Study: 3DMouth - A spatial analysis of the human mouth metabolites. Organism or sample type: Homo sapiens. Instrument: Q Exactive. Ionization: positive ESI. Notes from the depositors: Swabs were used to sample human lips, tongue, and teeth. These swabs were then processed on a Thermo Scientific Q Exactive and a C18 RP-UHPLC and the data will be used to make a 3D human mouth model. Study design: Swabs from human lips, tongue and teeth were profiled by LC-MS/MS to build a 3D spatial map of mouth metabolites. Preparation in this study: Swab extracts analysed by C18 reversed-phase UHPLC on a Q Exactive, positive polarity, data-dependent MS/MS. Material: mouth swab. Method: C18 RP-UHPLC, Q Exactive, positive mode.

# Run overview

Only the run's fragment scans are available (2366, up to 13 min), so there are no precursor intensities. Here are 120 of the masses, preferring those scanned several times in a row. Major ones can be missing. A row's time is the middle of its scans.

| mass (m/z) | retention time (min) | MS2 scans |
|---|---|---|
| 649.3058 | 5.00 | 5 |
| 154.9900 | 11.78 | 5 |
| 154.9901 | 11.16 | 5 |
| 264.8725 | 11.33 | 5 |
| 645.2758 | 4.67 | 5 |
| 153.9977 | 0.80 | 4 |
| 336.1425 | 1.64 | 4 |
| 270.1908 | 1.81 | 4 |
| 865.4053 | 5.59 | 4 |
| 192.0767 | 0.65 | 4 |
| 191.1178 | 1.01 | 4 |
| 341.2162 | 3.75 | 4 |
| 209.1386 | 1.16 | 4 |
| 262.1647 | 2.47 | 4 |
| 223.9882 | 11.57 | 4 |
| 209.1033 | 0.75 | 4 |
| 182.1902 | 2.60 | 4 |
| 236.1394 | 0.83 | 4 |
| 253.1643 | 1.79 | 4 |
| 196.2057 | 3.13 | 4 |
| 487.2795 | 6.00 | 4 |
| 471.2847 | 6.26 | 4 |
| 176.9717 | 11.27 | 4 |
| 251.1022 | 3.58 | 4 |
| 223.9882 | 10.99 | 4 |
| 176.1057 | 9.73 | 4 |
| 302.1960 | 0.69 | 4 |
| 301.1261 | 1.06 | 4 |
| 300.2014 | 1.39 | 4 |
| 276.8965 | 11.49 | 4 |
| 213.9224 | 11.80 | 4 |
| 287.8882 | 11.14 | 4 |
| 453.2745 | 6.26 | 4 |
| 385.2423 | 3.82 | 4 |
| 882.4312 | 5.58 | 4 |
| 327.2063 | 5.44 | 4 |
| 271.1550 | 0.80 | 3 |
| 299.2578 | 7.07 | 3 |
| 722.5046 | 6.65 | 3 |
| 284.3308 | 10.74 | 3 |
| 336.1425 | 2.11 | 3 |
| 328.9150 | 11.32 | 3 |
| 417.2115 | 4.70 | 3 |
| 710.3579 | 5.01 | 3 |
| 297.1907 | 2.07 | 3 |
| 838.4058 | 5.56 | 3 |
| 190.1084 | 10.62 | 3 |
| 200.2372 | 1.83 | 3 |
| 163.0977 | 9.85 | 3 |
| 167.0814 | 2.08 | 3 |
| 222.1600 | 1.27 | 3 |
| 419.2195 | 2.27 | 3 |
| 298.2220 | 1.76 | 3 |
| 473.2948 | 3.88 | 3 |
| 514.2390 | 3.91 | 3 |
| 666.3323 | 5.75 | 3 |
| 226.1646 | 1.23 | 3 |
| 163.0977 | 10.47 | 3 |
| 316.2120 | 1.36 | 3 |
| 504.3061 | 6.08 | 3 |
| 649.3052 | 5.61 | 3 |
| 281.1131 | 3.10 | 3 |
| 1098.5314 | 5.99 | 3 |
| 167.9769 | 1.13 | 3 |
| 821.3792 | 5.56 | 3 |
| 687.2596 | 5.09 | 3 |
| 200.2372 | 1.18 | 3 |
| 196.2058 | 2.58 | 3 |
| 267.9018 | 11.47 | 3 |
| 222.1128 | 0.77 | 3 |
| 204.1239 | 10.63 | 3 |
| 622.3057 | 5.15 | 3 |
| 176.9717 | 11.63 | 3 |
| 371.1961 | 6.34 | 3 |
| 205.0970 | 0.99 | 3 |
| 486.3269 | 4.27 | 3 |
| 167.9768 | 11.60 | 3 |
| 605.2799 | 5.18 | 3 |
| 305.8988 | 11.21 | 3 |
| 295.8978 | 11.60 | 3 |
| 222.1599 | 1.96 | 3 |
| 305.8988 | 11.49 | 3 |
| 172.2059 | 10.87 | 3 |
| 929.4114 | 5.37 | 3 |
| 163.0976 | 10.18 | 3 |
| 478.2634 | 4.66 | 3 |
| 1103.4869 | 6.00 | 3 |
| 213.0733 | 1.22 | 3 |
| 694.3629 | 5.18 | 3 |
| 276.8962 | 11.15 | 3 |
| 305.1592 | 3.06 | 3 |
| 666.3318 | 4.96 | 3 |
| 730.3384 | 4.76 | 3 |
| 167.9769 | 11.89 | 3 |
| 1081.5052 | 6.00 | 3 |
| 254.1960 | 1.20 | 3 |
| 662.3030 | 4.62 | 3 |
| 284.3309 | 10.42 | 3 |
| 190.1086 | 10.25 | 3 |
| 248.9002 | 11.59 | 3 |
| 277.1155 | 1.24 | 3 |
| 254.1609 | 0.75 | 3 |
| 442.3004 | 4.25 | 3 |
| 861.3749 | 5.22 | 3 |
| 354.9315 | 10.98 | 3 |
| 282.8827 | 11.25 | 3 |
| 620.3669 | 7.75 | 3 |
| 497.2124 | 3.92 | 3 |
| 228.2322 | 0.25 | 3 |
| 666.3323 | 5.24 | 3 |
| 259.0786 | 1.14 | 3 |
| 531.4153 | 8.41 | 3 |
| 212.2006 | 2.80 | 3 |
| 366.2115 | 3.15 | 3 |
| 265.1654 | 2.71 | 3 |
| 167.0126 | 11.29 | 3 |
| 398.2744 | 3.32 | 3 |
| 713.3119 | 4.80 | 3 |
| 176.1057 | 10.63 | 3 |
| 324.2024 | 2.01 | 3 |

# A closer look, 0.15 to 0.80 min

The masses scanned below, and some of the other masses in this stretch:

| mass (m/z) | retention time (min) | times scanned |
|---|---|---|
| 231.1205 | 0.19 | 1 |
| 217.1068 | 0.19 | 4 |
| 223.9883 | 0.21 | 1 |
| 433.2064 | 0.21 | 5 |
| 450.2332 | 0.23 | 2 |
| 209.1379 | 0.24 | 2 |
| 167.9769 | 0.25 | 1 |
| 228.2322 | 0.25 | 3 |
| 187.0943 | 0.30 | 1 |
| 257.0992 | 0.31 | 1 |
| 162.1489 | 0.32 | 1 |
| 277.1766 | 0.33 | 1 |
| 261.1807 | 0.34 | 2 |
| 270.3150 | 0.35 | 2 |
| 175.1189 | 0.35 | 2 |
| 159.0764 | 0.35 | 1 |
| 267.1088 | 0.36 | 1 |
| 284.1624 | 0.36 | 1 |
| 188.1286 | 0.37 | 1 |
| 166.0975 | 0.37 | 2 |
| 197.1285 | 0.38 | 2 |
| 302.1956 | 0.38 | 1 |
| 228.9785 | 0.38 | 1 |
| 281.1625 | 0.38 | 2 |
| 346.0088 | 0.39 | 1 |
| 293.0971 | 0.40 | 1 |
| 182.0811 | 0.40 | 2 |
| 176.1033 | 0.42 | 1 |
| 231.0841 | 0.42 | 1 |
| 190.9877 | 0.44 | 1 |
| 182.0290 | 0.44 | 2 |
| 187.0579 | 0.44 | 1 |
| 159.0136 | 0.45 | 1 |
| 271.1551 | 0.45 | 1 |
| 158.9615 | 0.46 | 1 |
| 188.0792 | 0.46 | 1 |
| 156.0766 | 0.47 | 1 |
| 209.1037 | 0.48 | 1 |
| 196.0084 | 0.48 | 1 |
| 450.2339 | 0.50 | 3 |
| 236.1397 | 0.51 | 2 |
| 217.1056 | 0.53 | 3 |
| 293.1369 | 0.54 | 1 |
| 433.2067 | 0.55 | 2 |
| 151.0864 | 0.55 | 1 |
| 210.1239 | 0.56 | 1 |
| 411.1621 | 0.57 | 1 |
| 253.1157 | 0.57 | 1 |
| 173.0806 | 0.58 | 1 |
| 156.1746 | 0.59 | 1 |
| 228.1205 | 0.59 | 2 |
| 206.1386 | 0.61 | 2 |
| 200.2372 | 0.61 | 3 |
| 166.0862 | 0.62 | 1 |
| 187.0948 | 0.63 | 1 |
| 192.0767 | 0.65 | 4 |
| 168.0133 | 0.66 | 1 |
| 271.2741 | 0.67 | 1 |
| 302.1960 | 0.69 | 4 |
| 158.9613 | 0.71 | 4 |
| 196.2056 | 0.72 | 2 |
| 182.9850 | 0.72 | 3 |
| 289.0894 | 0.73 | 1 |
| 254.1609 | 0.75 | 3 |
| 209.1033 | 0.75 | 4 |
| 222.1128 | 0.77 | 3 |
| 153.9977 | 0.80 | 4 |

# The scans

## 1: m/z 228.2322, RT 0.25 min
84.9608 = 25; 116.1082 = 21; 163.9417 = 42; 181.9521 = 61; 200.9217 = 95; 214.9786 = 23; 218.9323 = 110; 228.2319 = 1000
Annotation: Likely inorganic or metal-containing ion. This scan alone may not settle the call.

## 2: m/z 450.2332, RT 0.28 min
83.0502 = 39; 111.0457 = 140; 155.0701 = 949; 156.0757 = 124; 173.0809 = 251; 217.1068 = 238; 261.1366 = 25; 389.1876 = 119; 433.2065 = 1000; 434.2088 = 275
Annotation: Likely 1,4,7,14,17,20-hexaoxacyclohexacosane-8,13,21,26-tetrone, O=C1CCCCC(=O)OCCOCCOC(=O)CCCCC(=O)OCCOCCO1 (C20H32O10, [M+NH4]+). Class: Carboxylic acids and derivatives.
Ranked candidates for C20H32O10 [M+NH4]+:
- 1,4,7,14,17,20-hexaoxacyclohexacosane-8,13,21,26-tetrone, O=C1CCCCC(=O)OCCOCCOC(=O)CCCCC(=O)OCCOCCO1 72%
- none of these 28%
Annotated peaks:
- m/z 111.0457 C6H7O2+
- m/z 173.0809 C8H13O4+
- m/z 217.1068 C10H17O5+
- m/z 433.2065 C20H33O10+

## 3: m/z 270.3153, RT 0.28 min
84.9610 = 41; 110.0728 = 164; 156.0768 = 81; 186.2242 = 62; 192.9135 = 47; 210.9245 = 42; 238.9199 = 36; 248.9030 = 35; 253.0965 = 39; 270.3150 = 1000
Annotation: Best ion formula, uncertain: C18H40N+. This scan alone may not settle the call.

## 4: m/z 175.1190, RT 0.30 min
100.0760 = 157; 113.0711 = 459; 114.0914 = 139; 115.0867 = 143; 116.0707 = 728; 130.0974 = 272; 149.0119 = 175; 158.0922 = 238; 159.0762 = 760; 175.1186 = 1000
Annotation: The ion is C6H15N4O2+.
Annotated peaks:
- m/z 100.0760 C5H10NO+
- m/z 113.0711 C5H9N2O+
- m/z 115.0867 C5H11N2O+
- m/z 116.0707 C5H10NO2+
- m/z 130.0974 C5H12N3O+
- m/z 158.0922 C6H12N3O2+
- m/z 175.1186 precursor

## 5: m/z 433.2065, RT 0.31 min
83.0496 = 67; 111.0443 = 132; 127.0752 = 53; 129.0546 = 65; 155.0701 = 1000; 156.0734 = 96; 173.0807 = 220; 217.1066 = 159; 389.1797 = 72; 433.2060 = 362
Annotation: [M+H]+ of C20H32O10; best candidate, uncertain: 1,4,7,14,17,20-hexaoxacyclohexacosane-8,13,21,26-tetrone, O=C1CCCCC(=O)OCCOCCOC(=O)CCCCC(=O)OCCOCCO1. Class: Carboxylic acids and derivatives.
Ranked candidates for C20H32O10 [M+H]+:
- 1,4,7,14,17,20-hexaoxacyclohexacosane-8,13,21,26-tetrone, O=C1CCCCC(=O)OCCOCCOC(=O)CCCCC(=O)OCCOCCO1 67%
- none of these 33%
Annotated peaks:
- m/z 83.0496 C5H7O+
- m/z 111.0443 C6H7O2+
- m/z 127.0752 C7H11O2+
- m/z 129.0546 C6H9O3+
- m/z 173.0807 C8H13O4+
- m/z 217.1066 C10H17O5+
- m/z 389.1797 C18H29O9+
- m/z 433.2060 precursor

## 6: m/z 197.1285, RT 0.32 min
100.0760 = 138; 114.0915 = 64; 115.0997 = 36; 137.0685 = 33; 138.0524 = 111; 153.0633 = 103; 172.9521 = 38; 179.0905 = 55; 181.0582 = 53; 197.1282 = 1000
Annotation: Best ion formula, uncertain: C10H17N2O2+. This scan alone may not settle the call.

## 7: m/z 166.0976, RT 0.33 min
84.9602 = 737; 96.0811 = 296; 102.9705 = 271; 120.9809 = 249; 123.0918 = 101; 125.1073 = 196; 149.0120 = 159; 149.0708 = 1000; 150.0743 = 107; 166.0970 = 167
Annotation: Ion C8H12N3O+, likely [M+H]+ of C8H11N3O; structure open.

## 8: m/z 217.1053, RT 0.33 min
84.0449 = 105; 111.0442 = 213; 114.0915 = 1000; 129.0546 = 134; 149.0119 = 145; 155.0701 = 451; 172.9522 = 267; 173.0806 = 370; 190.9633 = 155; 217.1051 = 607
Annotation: Best ion formula, uncertain: C10H17O5+.

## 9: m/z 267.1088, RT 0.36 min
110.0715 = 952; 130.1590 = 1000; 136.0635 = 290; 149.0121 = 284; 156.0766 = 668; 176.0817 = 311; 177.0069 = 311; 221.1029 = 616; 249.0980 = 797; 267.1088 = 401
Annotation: The ion is C11H15N4O4+. Class: Carboxylic acids and derivatives.
Annotated peaks:
- m/z 110.0715 C5H8N3+
- m/z 156.0766 C6H10N3O2+
- m/z 176.0817 C9H10N3O+
- m/z 221.1029 C10H13N4O2+
- m/z 249.0980 C11H13N4O3+
- m/z 267.1088 precursor

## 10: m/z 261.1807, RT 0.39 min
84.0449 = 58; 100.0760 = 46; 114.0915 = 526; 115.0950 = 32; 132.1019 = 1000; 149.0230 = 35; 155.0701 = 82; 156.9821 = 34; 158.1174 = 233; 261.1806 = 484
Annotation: Best ion formula, uncertain: C12H25N2O4+.
Annotated peaks:
- m/z 84.0449 C4H6NO+
- m/z 100.0760 C5H10NO+
- m/z 114.0915 C6H12NO+
- m/z 132.1019 C6H14NO2+
- m/z 158.1174 C8H16NO2+
- m/z 261.1806 precursor

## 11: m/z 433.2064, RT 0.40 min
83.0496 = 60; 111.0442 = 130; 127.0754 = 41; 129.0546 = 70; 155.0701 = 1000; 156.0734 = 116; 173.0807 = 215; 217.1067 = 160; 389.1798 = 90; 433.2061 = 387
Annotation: [M+H]+ of C20H32O10; best candidate, uncertain: 1,4,7,14,17,20-hexaoxacyclohexacosane-8,13,21,26-tetrone, O=C1CCCCC(=O)OCCOCCOC(=O)CCCCC(=O)OCCOCCO1. Class: Carboxylic acids and derivatives.
Ranked candidates for C20H32O10 [M+H]+:
- 1,4,7,14,17,20-hexaoxacyclohexacosane-8,13,21,26-tetrone, O=C1CCCCC(=O)OCCOCCOC(=O)CCCCC(=O)OCCOCCO1 67%
- none of these 33%
Annotated peaks:
- m/z 83.0496 C5H7O+
- m/z 111.0442 C6H7O2+
- m/z 127.0754 C7H11O2+
- m/z 129.0546 C6H9O3+
- m/z 173.0807 C8H13O4+
- m/z 217.1067 C10H17O5+
- m/z 389.1798 C18H29O9+
- m/z 433.2061 precursor

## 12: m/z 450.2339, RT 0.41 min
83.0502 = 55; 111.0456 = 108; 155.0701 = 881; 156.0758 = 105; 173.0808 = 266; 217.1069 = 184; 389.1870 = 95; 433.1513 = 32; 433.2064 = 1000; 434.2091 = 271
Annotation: Likely 1,4,7,14,17,20-hexaoxacyclohexacosane-8,13,21,26-tetrone, O=C1CCCCC(=O)OCCOCCOC(=O)CCCCC(=O)OCCOCCO1 (C20H32O10, [M+NH4]+). Class: Carboxylic acids and derivatives.
Ranked candidates for C20H32O10 [M+NH4]+:
- 1,4,7,14,17,20-hexaoxacyclohexacosane-8,13,21,26-tetrone, O=C1CCCCC(=O)OCCOCCOC(=O)CCCCC(=O)OCCOCCO1 73%
- none of these 27%
Annotated peaks:
- m/z 83.0502 C5H7O+
- m/z 111.0456 C6H7O2+
- m/z 173.0808 C8H13O4+
- m/z 217.1069 C10H17O5+
- m/z 433.2064 C20H33O10+

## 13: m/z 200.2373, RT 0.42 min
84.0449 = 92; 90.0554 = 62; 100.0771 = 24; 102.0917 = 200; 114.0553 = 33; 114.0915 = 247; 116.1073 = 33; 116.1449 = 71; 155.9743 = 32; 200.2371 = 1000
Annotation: Best ion formula, uncertain: C13H30N+.

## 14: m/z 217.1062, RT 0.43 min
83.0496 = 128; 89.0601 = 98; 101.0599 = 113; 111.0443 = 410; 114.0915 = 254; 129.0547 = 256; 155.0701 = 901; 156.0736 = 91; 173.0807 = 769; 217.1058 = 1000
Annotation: [M+H]+ of C10H16O5; best candidate, uncertain: Lactone G (AA-DEG), O=C1CCCCC(=O)OCCOCCO1.
Ranked candidates for C10H16O5 [M+H]+:
- Lactone G (AA-DEG), O=C1CCCCC(=O)OCCOCCO1 61%
- none of these 39%
Annotated peaks:
- m/z 83.0496 C5H7O+
- m/z 89.0601 C4H9O2+
- m/z 101.0599 C5H9O2+
- m/z 111.0443 C6H7O2+
- m/z 129.0547 C6H9O3+
- m/z 173.0807 C8H13O4+
- m/z 217.1058 precursor

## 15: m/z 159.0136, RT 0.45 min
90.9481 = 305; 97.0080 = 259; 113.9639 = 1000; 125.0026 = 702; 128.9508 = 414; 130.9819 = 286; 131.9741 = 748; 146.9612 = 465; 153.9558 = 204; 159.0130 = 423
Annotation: Likely inorganic or metal-containing ion.

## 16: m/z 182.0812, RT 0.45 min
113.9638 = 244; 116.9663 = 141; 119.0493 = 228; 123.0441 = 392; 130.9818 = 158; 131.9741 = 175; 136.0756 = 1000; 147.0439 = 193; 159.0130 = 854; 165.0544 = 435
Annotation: Likely Tyrosine, NC(Cc1ccc(O)cc1)C(=O)O (C9H11NO3, [M+H]+). Class: Carboxylic acids and derivatives.
Ranked candidates for C9H11NO3 [M+H]+:
- Tyrosine, NC(Cc1ccc(O)cc1)C(=O)O 85%
- none of these 15%
Annotated peaks:
- m/z 119.0493 C8H7O+
- m/z 123.0441 C7H7O2+
- m/z 136.0756 C8H10NO+ tyrosine immonium
- m/z 147.0439 C9H7O2+
- m/z 165.0544 C9H9O3+

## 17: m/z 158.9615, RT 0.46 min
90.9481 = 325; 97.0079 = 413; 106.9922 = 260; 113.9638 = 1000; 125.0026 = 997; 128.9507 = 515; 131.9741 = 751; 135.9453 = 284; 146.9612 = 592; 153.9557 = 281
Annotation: Likely salt cluster ion.

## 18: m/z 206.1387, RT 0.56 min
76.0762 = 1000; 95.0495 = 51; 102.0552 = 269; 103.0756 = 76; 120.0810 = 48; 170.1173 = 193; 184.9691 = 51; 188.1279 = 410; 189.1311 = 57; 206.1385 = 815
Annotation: Likely Dexpanthenol, CC(C)(CO)C(O)C(=O)NCCCO (C9H19NO4, [M+H]+). Class: Fatty Acyls.
Ranked candidates for C9H19NO4 [M+H]+:
- Dexpanthenol, CC(C)(CO)C(O)C(=O)NCCCO 83%
- none of these 17%
Annotated peaks:
- m/z 76.0762 C3H10NO+
- m/z 95.0495 C6H7O+
- m/z 102.0552 C4H8NO2+ (piece *C(=O)NCCCO)
- m/z 103.0756 C5H11O2+ (piece *C(O)C(C)(C)CO)
- m/z 120.0810 C8H10N+
- m/z 170.1173 C9H16NO2+
- m/z 188.1279 C9H18NO3+
- m/z 206.1385 precursor

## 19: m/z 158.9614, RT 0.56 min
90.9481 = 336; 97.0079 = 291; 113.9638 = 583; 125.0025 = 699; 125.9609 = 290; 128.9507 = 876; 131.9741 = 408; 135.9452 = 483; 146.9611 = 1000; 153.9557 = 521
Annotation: Likely salt cluster ion.

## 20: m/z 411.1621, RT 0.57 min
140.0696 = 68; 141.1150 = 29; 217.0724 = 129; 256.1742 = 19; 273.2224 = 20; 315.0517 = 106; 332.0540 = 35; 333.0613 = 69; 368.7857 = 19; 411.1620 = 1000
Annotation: The ion is C18H28NaO9+. Another ion of the same compound would help confirm this.

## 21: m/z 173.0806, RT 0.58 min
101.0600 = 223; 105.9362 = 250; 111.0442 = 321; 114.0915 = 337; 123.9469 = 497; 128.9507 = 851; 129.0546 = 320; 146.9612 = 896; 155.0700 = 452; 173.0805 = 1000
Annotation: The ion is C8H13O4+. This scan alone may not settle the call. Much of the strong signal is not assigned to this ion.

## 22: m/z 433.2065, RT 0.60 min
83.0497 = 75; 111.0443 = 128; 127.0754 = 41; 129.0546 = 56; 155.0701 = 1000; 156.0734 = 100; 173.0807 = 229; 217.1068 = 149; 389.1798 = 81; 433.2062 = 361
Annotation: [M+H]+ of C20H32O10; best candidate, uncertain: 1,4,7,14,17,20-hexaoxacyclohexacosane-8,13,21,26-tetrone, O=C1CCCCC(=O)OCCOCCOC(=O)CCCCC(=O)OCCOCCO1. Class: Carboxylic acids and derivatives.
Ranked candidates for C20H32O10 [M+H]+:
- 1,4,7,14,17,20-hexaoxacyclohexacosane-8,13,21,26-tetrone, O=C1CCCCC(=O)OCCOCCOC(=O)CCCCC(=O)OCCOCCO1 67%
- none of these 33%
Annotated peaks:
- m/z 83.0497 C5H7O+
- m/z 111.0443 C6H7O2+
- m/z 127.0754 C7H11O2+
- m/z 129.0546 C6H9O3+
- m/z 173.0807 C8H13O4+
- m/z 217.1068 C10H17O5+
- m/z 389.1798 C18H29O9+
- m/z 433.2062 precursor

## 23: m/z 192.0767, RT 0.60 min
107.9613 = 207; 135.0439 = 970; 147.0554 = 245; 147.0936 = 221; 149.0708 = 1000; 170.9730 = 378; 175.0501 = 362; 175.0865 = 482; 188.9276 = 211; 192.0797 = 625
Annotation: Ion C9H10N3O2+, likely [M+H]+ of C9H9N3O2; structure open.
Annotated peaks:
- m/z 135.0439 C8H7O2+
- m/z 147.0554 C8H7N2O+
- m/z 149.0708 C8H9N2O+
- m/z 175.0501 C9H7N2O2+

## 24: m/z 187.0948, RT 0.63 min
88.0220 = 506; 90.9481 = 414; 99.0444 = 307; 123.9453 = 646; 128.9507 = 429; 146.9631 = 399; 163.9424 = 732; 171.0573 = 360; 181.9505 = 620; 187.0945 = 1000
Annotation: Likely inorganic or metal-containing ion. This scan alone may not settle the call.

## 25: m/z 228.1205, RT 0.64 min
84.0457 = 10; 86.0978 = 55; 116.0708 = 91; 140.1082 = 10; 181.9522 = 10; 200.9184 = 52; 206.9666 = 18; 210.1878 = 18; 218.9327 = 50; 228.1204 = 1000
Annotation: Comes out with scan 18, and the two masses fit one molecule, C9H19NO4, as [M+H]+ there and [M+Na]+ here. [M+Na]+ of C9H19NO4; best candidate, uncertain: Dexpanthenol, CC(C)(CO)C(O)C(=O)NCCCO. Another ion of the same compound would help confirm this.
Annotated peaks:
- m/z 84.0457 C4H6NO+
- m/z 86.0978 C5H12N+
- m/z 116.0708 C5H10NO2+
- m/z 140.1082 C8H14NO+
- m/z 228.1204 precursor

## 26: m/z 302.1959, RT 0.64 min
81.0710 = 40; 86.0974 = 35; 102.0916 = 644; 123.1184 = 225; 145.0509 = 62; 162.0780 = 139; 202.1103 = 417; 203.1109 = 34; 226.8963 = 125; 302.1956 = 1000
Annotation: [M+H]+ of C15H27NO5; best candidate, uncertain: CC1(C)CC(OC(=O)CCC(=O)O)CC(C)(C)N1CCO.
Ranked candidates for C15H27NO5 [M+H]+:
- CC1(C)CC(OC(=O)CCC(=O)O)CC(C)(C)N1CCO 58%
- CC1(C)CC(O)CC(C)(C)N1CCOC(=O)CCC(=O)O 5%
- CCON1C(C)(C)CC(OC(=O)CCC(=O)O)CC1(C)C 4%
- CC(O)N1C(C)(C)CC(OC(=O)CCC(=O)O)CC1(C)C 3%
- none of these 30%
Annotated peaks:
- m/z 81.0710 C6H9+
- m/z 86.0974 C5H12N+
- m/z 102.0916 C5H12NO+
- m/z 123.1184 C9H15+
- m/z 145.0509 C6H9O4+
- m/z 162.0780 C6H12NO4+
- m/z 302.1956 precursor

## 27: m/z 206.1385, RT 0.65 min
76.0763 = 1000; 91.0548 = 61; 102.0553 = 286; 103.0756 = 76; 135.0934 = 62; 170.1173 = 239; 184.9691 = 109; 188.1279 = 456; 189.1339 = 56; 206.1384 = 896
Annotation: Likely Dexpanthenol, CC(C)(CO)C(O)C(=O)NCCCO (C9H19NO4, [M+H]+). Class: Fatty Acyls.
Ranked candidates for C9H19NO4 [M+H]+:
- Dexpanthenol, CC(C)(CO)C(O)C(=O)NCCCO 82%
- none of these 18%
Annotated peaks:
- m/z 76.0763 C3H10NO+
- m/z 91.0548 C7H7+
- m/z 102.0553 C4H8NO2+ (piece *C(=O)NCCCO)
- m/z 103.0756 C5H11O2+ (piece *C(O)C(C)(C)CO)
- m/z 170.1173 C9H16NO2+
- m/z 188.1279 C9H18NO3+
- m/z 206.1384 precursor

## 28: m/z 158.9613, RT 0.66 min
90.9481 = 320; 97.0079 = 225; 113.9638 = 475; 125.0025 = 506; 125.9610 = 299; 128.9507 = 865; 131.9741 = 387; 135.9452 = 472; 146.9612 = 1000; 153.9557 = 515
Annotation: Likely salt cluster ion.

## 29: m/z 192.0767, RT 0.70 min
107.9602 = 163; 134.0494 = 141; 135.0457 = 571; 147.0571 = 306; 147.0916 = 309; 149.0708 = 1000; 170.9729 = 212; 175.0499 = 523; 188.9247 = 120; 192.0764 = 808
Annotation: Ion C9H10N3O2+, likely [M+H]+ of C9H9N3O2; structure open.
Annotated peaks:
- m/z 135.0457 C8H7O2+
- m/z 147.0571 C8H7N2O+
- m/z 149.0708 C8H9N2O+
- m/z 175.0499 C9H7N2O2+
- m/z 192.0764 precursor

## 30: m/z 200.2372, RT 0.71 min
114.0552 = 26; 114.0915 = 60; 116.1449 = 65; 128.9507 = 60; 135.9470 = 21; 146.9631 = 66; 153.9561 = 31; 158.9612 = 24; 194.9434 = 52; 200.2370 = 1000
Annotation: Best ion formula, uncertain: C13H30N+. This scan alone may not settle the call.

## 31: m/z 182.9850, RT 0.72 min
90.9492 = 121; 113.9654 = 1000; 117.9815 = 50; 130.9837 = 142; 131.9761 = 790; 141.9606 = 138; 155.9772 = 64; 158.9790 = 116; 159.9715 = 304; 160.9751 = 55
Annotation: Likely inorganic or metal-containing ion.

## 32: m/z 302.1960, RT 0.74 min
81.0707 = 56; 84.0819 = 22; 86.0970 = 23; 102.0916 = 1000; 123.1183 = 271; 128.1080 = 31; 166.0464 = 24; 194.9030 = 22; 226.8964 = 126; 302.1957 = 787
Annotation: [M+H]+ of C15H27NO5; best candidate, uncertain: CC1(C)CC(OC(=O)CCC(=O)O)CC(C)(C)N1CCO.
Ranked candidates for C15H27NO5 [M+H]+:
- CC1(C)CC(OC(=O)CCC(=O)O)CC(C)(C)N1CCO 64%
- CC1(C)CC(O)CC(C)(C)N1CCOC(=O)CCC(=O)O 5%
- CCON1C(C)(C)CC(OC(=O)CCC(=O)O)CC1(C)C 4%
- CC(O)N1C(C)(C)CC(OC(=O)CCC(=O)O)CC1(C)C 3%
- none of these 24%
Annotated peaks:
- m/z 81.0707 C6H9+
- m/z 102.0916 C5H12NO+
- m/z 123.1183 C9H15+
- m/z 302.1957 precursor

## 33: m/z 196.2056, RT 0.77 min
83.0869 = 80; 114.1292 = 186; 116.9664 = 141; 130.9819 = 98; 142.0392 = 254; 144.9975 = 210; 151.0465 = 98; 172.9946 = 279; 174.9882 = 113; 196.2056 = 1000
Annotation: Best ion formula, uncertain: C13H26N+.

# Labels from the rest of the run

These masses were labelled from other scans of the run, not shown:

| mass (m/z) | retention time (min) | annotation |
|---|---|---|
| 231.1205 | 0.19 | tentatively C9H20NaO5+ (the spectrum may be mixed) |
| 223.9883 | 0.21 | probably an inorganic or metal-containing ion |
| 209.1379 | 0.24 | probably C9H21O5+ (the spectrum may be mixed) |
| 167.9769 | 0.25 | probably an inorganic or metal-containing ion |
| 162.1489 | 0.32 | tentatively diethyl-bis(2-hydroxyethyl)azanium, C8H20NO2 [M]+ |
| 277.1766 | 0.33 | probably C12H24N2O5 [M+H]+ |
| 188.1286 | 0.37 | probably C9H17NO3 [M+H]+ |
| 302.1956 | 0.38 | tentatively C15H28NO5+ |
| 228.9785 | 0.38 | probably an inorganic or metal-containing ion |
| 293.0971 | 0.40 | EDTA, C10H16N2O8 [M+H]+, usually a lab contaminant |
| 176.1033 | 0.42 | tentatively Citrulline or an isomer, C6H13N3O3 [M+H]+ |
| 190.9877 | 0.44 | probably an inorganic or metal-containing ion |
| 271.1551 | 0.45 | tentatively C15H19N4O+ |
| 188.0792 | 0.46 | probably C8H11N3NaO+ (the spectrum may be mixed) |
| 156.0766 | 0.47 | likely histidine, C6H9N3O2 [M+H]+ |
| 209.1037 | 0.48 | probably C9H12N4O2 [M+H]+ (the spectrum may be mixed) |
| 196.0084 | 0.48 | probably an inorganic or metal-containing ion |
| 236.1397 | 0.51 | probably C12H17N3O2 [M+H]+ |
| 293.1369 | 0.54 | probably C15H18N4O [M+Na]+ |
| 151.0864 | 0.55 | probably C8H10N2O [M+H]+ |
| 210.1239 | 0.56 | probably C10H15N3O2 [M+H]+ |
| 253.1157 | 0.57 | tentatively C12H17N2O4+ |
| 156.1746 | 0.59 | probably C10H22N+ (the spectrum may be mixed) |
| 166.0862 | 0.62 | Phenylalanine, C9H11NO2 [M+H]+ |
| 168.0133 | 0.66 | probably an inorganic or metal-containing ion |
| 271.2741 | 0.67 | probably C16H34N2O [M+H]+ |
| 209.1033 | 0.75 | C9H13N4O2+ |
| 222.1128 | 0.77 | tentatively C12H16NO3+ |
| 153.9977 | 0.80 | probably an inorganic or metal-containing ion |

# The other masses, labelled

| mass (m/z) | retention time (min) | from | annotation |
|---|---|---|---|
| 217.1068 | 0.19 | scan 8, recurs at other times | tentatively C10H17O5+ (perhaps background, or a peak's tail) |
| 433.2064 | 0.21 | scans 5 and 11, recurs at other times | tentatively 1,4,7,14,17,20-hexaoxacyclohexacosane-8,13,21,26-tetrone, C20H32O10 [M+H]+, usually a lab contaminant (perhaps background, or a peak's tail) |
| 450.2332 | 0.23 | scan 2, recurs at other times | likely 1,4,7,14,17,20-hexaoxacyclohexacosane-8,13,21,26-tetrone, C20H32O10 [M+NH4]+, usually a lab contaminant (perhaps background, or a peak's tail) |
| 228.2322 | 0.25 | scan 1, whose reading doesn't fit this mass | unassigned |
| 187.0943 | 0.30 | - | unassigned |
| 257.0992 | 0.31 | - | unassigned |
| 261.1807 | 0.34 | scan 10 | tentatively C12H25N2O4+ |
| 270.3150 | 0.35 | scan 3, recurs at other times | tentatively C18H40N+ (perhaps background, or a peak's tail) |
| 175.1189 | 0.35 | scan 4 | C6H15N4O2+ |
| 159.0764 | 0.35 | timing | probably [M+H-NH3]+ of the molecule that gives 176.1033 (tentatively Citrulline or an isomer) |
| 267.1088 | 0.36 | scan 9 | C11H15N4O4+ |
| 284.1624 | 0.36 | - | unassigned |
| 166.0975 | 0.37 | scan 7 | probably C8H11N3O [M+H]+ |
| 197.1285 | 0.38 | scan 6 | tentatively C10H17N2O2+ |
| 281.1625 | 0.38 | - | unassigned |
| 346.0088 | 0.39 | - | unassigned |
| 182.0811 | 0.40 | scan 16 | likely Tyrosine, C9H11NO3 [M+H]+ |
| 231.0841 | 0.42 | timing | probably [M+Na]+ of the molecule that gives 209.1037 (C9H12N4O2) |
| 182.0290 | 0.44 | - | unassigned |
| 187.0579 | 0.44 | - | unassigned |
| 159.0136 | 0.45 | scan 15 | probably an inorganic or metal-containing ion |
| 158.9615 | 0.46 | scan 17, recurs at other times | probably a salt cluster ion (perhaps background, or a peak's tail) |
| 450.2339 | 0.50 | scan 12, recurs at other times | likely 1,4,7,14,17,20-hexaoxacyclohexacosane-8,13,21,26-tetrone, C20H32O10 [M+NH4]+, usually a lab contaminant (perhaps background, or a peak's tail) |
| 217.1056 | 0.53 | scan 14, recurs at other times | tentatively Lactone G (AA-DEG), C10H16O5 [M+H]+, usually a lab contaminant (perhaps background, or a peak's tail) |
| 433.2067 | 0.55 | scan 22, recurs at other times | tentatively 1,4,7,14,17,20-hexaoxacyclohexacosane-8,13,21,26-tetrone, C20H32O10 [M+H]+, usually a lab contaminant (perhaps background, or a peak's tail) |
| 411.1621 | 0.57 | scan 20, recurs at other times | probably C18H28NaO9+ (perhaps background, or a peak's tail) |
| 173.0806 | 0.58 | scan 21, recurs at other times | probably C8H13O4+ (the spectrum may be mixed) (perhaps background, or a peak's tail) |
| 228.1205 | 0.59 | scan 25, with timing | probably [M+Na]+ of the molecule that gives 206.1386 (likely Dexpanthenol) |
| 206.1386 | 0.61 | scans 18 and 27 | likely Dexpanthenol, C9H19NO4 [M+H]+ |
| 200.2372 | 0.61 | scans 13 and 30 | tentatively C13H30N+ |
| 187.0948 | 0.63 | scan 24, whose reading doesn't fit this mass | unassigned |
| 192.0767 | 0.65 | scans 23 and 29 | probably C9H9N3O2 [M+H]+ |
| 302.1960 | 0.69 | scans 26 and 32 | tentatively CC1(C)CC(OC(=O)CCC(=O)O)CC(C)(C)N1CCO, C15H27NO5 [M+H]+, usually a lab contaminant |
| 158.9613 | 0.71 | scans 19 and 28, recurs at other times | probably a salt cluster ion (perhaps background, or a peak's tail) |
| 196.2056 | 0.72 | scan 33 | tentatively C13H26N+ |
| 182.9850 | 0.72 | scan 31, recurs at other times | probably an inorganic or metal-containing ion (perhaps background, or a peak's tail) |
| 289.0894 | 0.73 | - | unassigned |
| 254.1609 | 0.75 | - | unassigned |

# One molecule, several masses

- At 0.42 min, 2 masses probably come from one molecule, tentatively Citrulline or an isomer (C6H13N3O3): 176.1033 [M+H]+ and 159.0764 [M+H-NH3]+.
- At 0.48 min, 2 masses probably come from one molecule, C9H12N4O2: 209.1037 [M+H]+ and 231.0841 [M+Na]+.
- At 0.61 min, 2 masses probably come from one molecule, likely Dexpanthenol (C9H19NO4): 206.1386 [M+H]+ and 228.1205 [M+Na]+.